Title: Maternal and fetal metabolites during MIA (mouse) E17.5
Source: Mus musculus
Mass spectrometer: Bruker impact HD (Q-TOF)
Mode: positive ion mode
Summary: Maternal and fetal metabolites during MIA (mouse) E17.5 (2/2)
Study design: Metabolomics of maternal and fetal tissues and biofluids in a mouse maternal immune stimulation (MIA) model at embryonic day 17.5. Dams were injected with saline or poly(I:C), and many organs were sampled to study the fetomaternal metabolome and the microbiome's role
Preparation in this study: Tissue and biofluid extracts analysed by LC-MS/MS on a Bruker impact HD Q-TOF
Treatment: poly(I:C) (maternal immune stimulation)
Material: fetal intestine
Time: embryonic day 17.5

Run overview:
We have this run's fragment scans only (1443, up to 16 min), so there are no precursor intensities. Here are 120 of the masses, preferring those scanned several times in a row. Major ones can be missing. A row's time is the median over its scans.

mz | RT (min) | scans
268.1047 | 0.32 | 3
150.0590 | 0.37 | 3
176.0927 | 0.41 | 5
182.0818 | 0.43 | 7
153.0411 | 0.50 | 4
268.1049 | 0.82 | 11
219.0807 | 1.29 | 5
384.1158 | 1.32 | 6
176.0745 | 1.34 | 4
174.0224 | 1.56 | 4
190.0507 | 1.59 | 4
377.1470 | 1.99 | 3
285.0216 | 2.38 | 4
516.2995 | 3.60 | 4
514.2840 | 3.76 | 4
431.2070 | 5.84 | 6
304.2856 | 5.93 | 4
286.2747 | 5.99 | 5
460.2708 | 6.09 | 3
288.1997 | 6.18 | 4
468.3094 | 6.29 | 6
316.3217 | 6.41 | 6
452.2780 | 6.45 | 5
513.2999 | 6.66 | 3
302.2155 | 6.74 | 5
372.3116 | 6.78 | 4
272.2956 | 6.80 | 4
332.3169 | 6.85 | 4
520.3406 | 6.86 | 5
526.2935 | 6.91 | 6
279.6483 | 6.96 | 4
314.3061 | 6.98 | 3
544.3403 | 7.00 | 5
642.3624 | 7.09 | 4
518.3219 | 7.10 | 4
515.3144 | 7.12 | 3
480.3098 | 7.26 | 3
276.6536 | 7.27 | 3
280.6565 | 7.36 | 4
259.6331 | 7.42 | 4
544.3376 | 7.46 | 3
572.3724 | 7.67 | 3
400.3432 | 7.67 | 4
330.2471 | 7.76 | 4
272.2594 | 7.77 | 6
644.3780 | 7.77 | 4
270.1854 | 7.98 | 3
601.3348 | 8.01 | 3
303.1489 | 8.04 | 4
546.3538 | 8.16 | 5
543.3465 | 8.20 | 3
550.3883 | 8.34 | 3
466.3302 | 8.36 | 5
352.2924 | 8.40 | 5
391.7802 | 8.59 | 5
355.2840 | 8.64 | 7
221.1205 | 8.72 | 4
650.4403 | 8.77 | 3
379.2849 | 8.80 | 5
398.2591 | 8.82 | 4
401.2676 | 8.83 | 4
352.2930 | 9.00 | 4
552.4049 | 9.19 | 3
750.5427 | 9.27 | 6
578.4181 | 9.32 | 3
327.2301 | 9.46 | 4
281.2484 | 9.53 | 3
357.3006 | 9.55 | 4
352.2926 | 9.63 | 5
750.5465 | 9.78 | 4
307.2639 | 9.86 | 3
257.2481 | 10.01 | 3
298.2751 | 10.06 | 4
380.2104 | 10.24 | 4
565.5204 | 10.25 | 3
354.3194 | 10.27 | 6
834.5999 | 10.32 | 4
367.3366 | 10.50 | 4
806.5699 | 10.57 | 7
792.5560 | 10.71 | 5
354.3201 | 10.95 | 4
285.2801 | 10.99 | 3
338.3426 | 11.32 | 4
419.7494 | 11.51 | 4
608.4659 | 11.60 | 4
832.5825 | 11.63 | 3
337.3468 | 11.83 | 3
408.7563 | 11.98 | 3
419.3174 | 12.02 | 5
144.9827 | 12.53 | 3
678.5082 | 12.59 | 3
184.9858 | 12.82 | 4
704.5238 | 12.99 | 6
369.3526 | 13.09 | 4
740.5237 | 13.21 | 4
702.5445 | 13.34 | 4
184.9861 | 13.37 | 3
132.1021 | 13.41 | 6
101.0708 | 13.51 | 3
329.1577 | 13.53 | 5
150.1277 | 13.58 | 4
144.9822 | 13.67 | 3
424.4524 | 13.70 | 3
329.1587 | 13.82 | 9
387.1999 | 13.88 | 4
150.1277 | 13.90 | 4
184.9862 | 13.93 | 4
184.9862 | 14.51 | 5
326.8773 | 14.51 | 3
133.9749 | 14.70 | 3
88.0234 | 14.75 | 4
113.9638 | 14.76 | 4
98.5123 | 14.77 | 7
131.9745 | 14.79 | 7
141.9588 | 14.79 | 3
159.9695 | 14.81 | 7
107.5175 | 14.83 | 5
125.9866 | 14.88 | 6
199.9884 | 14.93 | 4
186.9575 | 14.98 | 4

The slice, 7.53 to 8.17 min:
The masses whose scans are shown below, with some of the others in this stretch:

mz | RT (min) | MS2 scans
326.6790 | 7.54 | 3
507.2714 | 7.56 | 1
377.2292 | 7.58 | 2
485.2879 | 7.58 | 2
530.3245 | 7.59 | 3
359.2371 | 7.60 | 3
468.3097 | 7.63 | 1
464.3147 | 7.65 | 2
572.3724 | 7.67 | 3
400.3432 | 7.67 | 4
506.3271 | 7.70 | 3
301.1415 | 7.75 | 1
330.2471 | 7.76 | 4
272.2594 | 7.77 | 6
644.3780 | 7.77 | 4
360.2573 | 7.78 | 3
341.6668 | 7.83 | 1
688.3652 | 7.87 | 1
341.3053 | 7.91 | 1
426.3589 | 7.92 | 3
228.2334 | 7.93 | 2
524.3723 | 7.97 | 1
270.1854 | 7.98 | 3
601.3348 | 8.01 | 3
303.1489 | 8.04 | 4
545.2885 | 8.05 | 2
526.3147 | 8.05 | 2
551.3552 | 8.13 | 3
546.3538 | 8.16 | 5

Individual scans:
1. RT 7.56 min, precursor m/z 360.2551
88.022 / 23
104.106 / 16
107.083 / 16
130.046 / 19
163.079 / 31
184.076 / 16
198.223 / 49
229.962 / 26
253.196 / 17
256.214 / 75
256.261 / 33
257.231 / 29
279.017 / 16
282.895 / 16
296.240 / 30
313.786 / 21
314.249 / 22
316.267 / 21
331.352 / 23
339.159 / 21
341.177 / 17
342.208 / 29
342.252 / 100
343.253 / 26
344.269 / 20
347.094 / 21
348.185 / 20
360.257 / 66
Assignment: Losses from the precursor: CH2O2 to 314.249, CH2O2 + H2O to 296.240. Formula: undetermined. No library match.

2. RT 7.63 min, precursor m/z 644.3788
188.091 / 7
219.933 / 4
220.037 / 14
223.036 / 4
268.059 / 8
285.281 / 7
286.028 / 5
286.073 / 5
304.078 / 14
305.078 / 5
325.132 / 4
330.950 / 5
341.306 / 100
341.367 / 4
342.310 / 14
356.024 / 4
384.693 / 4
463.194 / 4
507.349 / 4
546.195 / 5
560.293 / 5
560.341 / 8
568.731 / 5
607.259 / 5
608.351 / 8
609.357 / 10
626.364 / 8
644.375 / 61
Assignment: Tentative composition C29H59NO12P+.
Structure candidates for C29H58NO12P [M+H]+, most likely first:
  CCCCCCCCCCCCCCCCCC(=O)OCC(O)COP(=O)(O)OCCNCC1(O)OCC(O)C(O)C1O (0.14)
  CCCCCCCCCCCCCCCCCC(=O)OC(CO)COP(=O)(O)OCCNCC1(O)OCC(O)C(O)C1O (0.09)
  none of these (0.77)
Fragment ions:
  644.375 C29H59NO12P+ (precursor)
  626.364 C29H57NO11P+ (loss of H2O)
  463.194 C17H36O12P+
  341.306 C21H41O3+
  305.078 C12H18O7P+
  286.073 C15H12NO5+
  285.281 C18H37O2+
  268.059 C8H15NO7P+
  220.037 C7H11NO5P+
  188.091 C8H14NO4+

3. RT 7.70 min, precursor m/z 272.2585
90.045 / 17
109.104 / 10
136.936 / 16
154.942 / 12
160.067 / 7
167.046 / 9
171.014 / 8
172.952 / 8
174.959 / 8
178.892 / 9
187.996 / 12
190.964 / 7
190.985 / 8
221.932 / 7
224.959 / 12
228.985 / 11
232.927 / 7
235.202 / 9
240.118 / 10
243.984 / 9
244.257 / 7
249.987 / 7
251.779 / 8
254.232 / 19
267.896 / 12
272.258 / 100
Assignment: Tentative composition C16H34NO2+.

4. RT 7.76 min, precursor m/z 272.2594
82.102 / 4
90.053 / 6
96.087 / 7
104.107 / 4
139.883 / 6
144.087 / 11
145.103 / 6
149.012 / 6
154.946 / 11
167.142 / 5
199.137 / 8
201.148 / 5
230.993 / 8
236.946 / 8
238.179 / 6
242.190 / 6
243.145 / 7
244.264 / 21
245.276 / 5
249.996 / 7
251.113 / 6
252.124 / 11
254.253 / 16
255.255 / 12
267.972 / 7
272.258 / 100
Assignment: Tentative composition C16H34NO2+.

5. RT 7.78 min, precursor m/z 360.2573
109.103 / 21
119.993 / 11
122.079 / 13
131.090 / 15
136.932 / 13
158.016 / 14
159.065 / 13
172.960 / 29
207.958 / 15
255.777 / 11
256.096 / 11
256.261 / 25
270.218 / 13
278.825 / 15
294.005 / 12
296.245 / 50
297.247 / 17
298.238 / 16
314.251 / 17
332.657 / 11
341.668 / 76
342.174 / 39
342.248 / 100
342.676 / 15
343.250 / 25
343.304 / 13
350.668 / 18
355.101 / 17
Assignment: Losses from the precursor: H2O to 342.248, CH2O2 to 314.251. Formula: undetermined. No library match.

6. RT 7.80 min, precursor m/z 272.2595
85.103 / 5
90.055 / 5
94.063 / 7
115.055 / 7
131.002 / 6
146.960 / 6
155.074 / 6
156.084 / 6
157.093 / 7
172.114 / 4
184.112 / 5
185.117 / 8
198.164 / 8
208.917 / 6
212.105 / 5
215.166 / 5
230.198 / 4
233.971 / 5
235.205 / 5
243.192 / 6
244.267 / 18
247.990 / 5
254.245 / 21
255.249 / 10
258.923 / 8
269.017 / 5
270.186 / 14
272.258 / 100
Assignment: Tentative composition C16H34NO2+.

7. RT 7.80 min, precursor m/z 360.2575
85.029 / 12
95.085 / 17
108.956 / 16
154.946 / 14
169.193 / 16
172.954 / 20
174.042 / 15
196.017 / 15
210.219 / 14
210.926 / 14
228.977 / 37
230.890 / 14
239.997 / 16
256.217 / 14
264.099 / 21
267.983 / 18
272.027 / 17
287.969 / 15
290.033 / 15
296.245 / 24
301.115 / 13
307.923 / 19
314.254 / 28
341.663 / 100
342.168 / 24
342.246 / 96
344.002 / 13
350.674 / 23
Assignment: Tentative composition C19H38NO3S+. Some main peaks are unassigned, so the spectrum may be mixed.

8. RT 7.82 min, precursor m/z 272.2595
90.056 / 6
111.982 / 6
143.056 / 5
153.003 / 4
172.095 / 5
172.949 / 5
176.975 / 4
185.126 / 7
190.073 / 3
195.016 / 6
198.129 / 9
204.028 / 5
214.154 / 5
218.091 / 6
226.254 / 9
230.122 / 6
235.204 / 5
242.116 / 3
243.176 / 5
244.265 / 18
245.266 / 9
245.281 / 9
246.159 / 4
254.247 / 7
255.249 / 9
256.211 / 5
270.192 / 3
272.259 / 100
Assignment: Tentative composition C16H34NO2+.

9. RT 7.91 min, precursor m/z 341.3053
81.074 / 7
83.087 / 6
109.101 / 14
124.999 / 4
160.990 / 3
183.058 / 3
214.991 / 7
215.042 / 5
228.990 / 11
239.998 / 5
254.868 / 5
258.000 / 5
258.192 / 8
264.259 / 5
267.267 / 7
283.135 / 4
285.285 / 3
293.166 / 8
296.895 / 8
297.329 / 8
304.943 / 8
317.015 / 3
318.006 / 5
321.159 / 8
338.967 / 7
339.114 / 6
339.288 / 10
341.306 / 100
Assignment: Tentative composition C21H41O3+.

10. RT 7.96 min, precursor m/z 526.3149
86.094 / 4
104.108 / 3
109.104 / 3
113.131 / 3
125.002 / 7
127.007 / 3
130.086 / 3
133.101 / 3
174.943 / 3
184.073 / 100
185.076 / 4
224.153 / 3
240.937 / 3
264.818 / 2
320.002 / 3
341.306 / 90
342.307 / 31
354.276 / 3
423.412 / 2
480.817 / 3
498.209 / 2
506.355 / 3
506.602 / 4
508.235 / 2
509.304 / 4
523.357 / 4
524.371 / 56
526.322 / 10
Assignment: Probably LPS 18:0, C24H48NO9P, as [M+H]+.
Fragment ions:
  341.306 C21H41O3+
  184.073 C5H15NO4P+

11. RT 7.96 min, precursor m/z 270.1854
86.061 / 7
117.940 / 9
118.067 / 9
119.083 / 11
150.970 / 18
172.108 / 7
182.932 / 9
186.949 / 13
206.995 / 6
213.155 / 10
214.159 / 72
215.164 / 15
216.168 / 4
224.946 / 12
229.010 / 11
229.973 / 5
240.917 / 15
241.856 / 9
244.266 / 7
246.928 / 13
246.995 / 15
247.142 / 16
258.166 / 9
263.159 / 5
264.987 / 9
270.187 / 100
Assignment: Tentative composition C18H24NO+.

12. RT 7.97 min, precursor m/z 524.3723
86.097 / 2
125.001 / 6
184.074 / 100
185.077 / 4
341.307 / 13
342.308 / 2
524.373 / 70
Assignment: The ion is C26H55NO7P+. Likely class: Glycerophospholipids.
Fragment ions:
  524.373 C26H55NO7P+ (precursor)
  341.307 C21H41O3+
  184.074 C5H15NO4P+
  125.001 C2H6O4P+

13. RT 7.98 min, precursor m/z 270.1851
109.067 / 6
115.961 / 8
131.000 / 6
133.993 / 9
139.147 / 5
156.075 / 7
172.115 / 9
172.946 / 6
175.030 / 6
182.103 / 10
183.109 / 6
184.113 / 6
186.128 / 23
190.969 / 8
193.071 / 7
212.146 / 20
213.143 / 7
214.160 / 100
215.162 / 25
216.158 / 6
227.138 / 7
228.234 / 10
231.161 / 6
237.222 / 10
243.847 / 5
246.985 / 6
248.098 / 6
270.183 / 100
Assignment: Tentative formulas, best first: C18H24NO+ 0.19. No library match.

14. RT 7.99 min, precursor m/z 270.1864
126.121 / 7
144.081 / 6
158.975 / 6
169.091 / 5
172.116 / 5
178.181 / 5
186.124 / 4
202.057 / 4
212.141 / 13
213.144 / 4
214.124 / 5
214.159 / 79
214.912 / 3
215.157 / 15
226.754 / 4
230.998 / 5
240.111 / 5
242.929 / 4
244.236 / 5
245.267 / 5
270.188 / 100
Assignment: Small ions: 144.081 C10H10N+. Tentative formulas, best first: C18H24NO+ 0.11. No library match.

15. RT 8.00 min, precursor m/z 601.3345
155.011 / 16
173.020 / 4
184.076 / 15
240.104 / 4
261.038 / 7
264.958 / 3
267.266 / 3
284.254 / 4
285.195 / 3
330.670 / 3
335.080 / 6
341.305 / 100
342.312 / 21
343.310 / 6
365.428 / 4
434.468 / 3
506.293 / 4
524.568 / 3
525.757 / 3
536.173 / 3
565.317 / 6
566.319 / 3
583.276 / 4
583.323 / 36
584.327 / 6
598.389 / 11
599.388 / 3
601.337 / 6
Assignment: Probably LPI 18:0, C27H53O12P, as [M+H]+. This scan alone may not settle the call.
Fragment ions:
  601.337 C27H54O12P+ (precursor)
  583.323 C27H52O11P+ (loss of H2O)
  565.317 C27H50O10P+ (loss of 2 H2O)
  341.305 C21H41O3+
  261.038 C6H14O9P+
  155.011 C3H8O5P+

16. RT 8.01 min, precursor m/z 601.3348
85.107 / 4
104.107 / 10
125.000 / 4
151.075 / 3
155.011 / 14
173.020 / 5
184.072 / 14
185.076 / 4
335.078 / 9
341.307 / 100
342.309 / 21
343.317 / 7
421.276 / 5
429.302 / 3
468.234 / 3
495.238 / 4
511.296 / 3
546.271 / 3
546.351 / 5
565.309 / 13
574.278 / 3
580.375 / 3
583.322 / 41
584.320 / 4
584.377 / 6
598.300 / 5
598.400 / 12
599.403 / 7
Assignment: Probably LPI 18:0, C27H53O12P, as [M+H]+. This scan alone may not settle the call.
Fragment ions:
  341.307 C21H41O3+
  155.011 C3H8O5P+

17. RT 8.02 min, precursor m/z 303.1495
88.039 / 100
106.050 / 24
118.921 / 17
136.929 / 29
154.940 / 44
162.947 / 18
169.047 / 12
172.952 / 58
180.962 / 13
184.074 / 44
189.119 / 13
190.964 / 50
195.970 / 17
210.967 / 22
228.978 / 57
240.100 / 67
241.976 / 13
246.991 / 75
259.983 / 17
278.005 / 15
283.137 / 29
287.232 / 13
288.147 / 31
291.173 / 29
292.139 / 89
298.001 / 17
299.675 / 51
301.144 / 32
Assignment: Small ions: 106.050 C3H8NO3+, 88.039 C3H6NO2+. Formula: undetermined. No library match.

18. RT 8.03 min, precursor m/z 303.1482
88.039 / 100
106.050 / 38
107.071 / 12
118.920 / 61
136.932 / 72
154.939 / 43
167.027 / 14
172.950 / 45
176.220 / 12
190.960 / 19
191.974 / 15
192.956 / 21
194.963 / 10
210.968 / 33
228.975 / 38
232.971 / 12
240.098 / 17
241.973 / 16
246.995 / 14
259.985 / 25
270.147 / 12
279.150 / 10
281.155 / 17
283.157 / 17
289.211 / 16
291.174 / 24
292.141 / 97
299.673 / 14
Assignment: Small ions: 107.071 C4H11O3+, 106.050 C3H8NO3+, 88.039 C3H6NO2+. Formula: undetermined. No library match.

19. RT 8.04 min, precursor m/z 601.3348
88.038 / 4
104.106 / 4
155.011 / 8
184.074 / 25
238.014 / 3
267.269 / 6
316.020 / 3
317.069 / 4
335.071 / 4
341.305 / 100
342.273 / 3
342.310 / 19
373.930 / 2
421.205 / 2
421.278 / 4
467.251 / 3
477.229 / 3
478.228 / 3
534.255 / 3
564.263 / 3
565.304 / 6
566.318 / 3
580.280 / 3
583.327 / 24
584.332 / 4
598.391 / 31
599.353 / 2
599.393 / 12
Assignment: Tentatively the lipid LPI 18:0 (C27H53O12P, [M+H]+).
Fragment ions:
  583.327 C27H52O11P+ (loss of H2O)
  421.278 C21H41O8+
  341.305 C21H41O3+
  267.269 C18H35O+
  155.011 C3H8O5P+

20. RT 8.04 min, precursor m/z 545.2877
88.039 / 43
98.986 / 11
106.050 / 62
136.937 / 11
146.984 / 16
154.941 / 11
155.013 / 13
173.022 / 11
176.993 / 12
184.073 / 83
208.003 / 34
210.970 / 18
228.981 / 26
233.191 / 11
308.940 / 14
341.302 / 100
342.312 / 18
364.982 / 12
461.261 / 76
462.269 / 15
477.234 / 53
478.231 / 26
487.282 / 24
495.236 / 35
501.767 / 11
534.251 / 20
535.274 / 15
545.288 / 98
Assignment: Small ions: 106.050 C3H8NO3+, 88.039 C3H6NO2+. Formula: undetermined. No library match.

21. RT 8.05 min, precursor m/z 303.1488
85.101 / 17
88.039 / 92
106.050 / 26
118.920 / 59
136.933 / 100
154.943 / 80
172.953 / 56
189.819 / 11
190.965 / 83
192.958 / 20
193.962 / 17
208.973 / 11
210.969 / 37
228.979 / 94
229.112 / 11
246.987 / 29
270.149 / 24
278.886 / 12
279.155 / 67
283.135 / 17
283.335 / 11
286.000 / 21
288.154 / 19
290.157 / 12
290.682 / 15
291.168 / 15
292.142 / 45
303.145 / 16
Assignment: Small ions: 106.050 C3H8NO3+, 88.039 C3H6NO2+, 85.101 C6H13+. Formula: undetermined. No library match.

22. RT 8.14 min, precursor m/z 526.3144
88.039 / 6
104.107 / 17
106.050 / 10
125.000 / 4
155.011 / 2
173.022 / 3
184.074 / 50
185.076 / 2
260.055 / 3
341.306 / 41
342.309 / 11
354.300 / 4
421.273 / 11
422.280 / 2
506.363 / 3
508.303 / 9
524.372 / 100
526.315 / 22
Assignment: The ion is C24H49NO9P+. Likely class: Glycerophospholipids.
Fragment ions:
  526.315 C24H49NO9P+ (precursor)
  508.303 C24H47NO8P+ (loss of H2O)
  421.273 C21H42O6P+
  354.300 C21H40NO3+
  341.306 C21H41O3+
  184.074 C5H15NO4P+
  106.050 C3H8NO3+
  104.107 C5H14NO+
  88.039 C3H6NO2+

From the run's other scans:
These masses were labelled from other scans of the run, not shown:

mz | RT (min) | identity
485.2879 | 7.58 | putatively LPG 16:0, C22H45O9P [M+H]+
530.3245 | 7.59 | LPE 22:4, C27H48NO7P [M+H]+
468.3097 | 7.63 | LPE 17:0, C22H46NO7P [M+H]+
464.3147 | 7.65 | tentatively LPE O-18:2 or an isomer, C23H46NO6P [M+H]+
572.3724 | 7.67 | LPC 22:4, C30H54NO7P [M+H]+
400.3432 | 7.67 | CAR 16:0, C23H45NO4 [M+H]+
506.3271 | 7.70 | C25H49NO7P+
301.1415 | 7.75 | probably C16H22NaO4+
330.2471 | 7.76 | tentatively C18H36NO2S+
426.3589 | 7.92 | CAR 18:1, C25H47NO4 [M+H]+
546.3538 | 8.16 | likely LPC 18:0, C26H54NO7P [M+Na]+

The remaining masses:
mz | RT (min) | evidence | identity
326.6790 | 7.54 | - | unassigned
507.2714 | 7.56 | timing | probably [M+Na]+ of the molecule that gives 485.2879 (putatively LPG 16:0)
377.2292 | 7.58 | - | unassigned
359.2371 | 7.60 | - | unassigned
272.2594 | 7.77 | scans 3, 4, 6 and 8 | tentatively C16H34NO2+
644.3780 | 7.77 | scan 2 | tentatively C29H59NO12P+
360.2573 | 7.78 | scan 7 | tentatively C19H38NO3S+ (the spectrum may be mixed)
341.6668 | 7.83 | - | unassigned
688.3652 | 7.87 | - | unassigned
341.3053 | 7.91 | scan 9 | tentatively C21H41O3+
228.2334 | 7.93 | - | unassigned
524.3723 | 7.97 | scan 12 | C26H55NO7P+
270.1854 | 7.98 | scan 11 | tentatively C18H24NO+
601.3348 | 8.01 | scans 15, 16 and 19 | likely LPI 18:0, C27H53O12P [M+H]+
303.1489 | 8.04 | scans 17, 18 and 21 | unassigned
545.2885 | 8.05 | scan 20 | unassigned
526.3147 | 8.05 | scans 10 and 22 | likely LPS 18:0, C24H48NO9P [M+H]+
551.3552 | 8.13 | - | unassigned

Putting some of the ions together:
- At 7.58 min, 2 masses probably come from one molecule, putatively LPG 16:0 (C22H45O9P): 485.2879 [M+H]+ and 507.2714 [M+Na]+.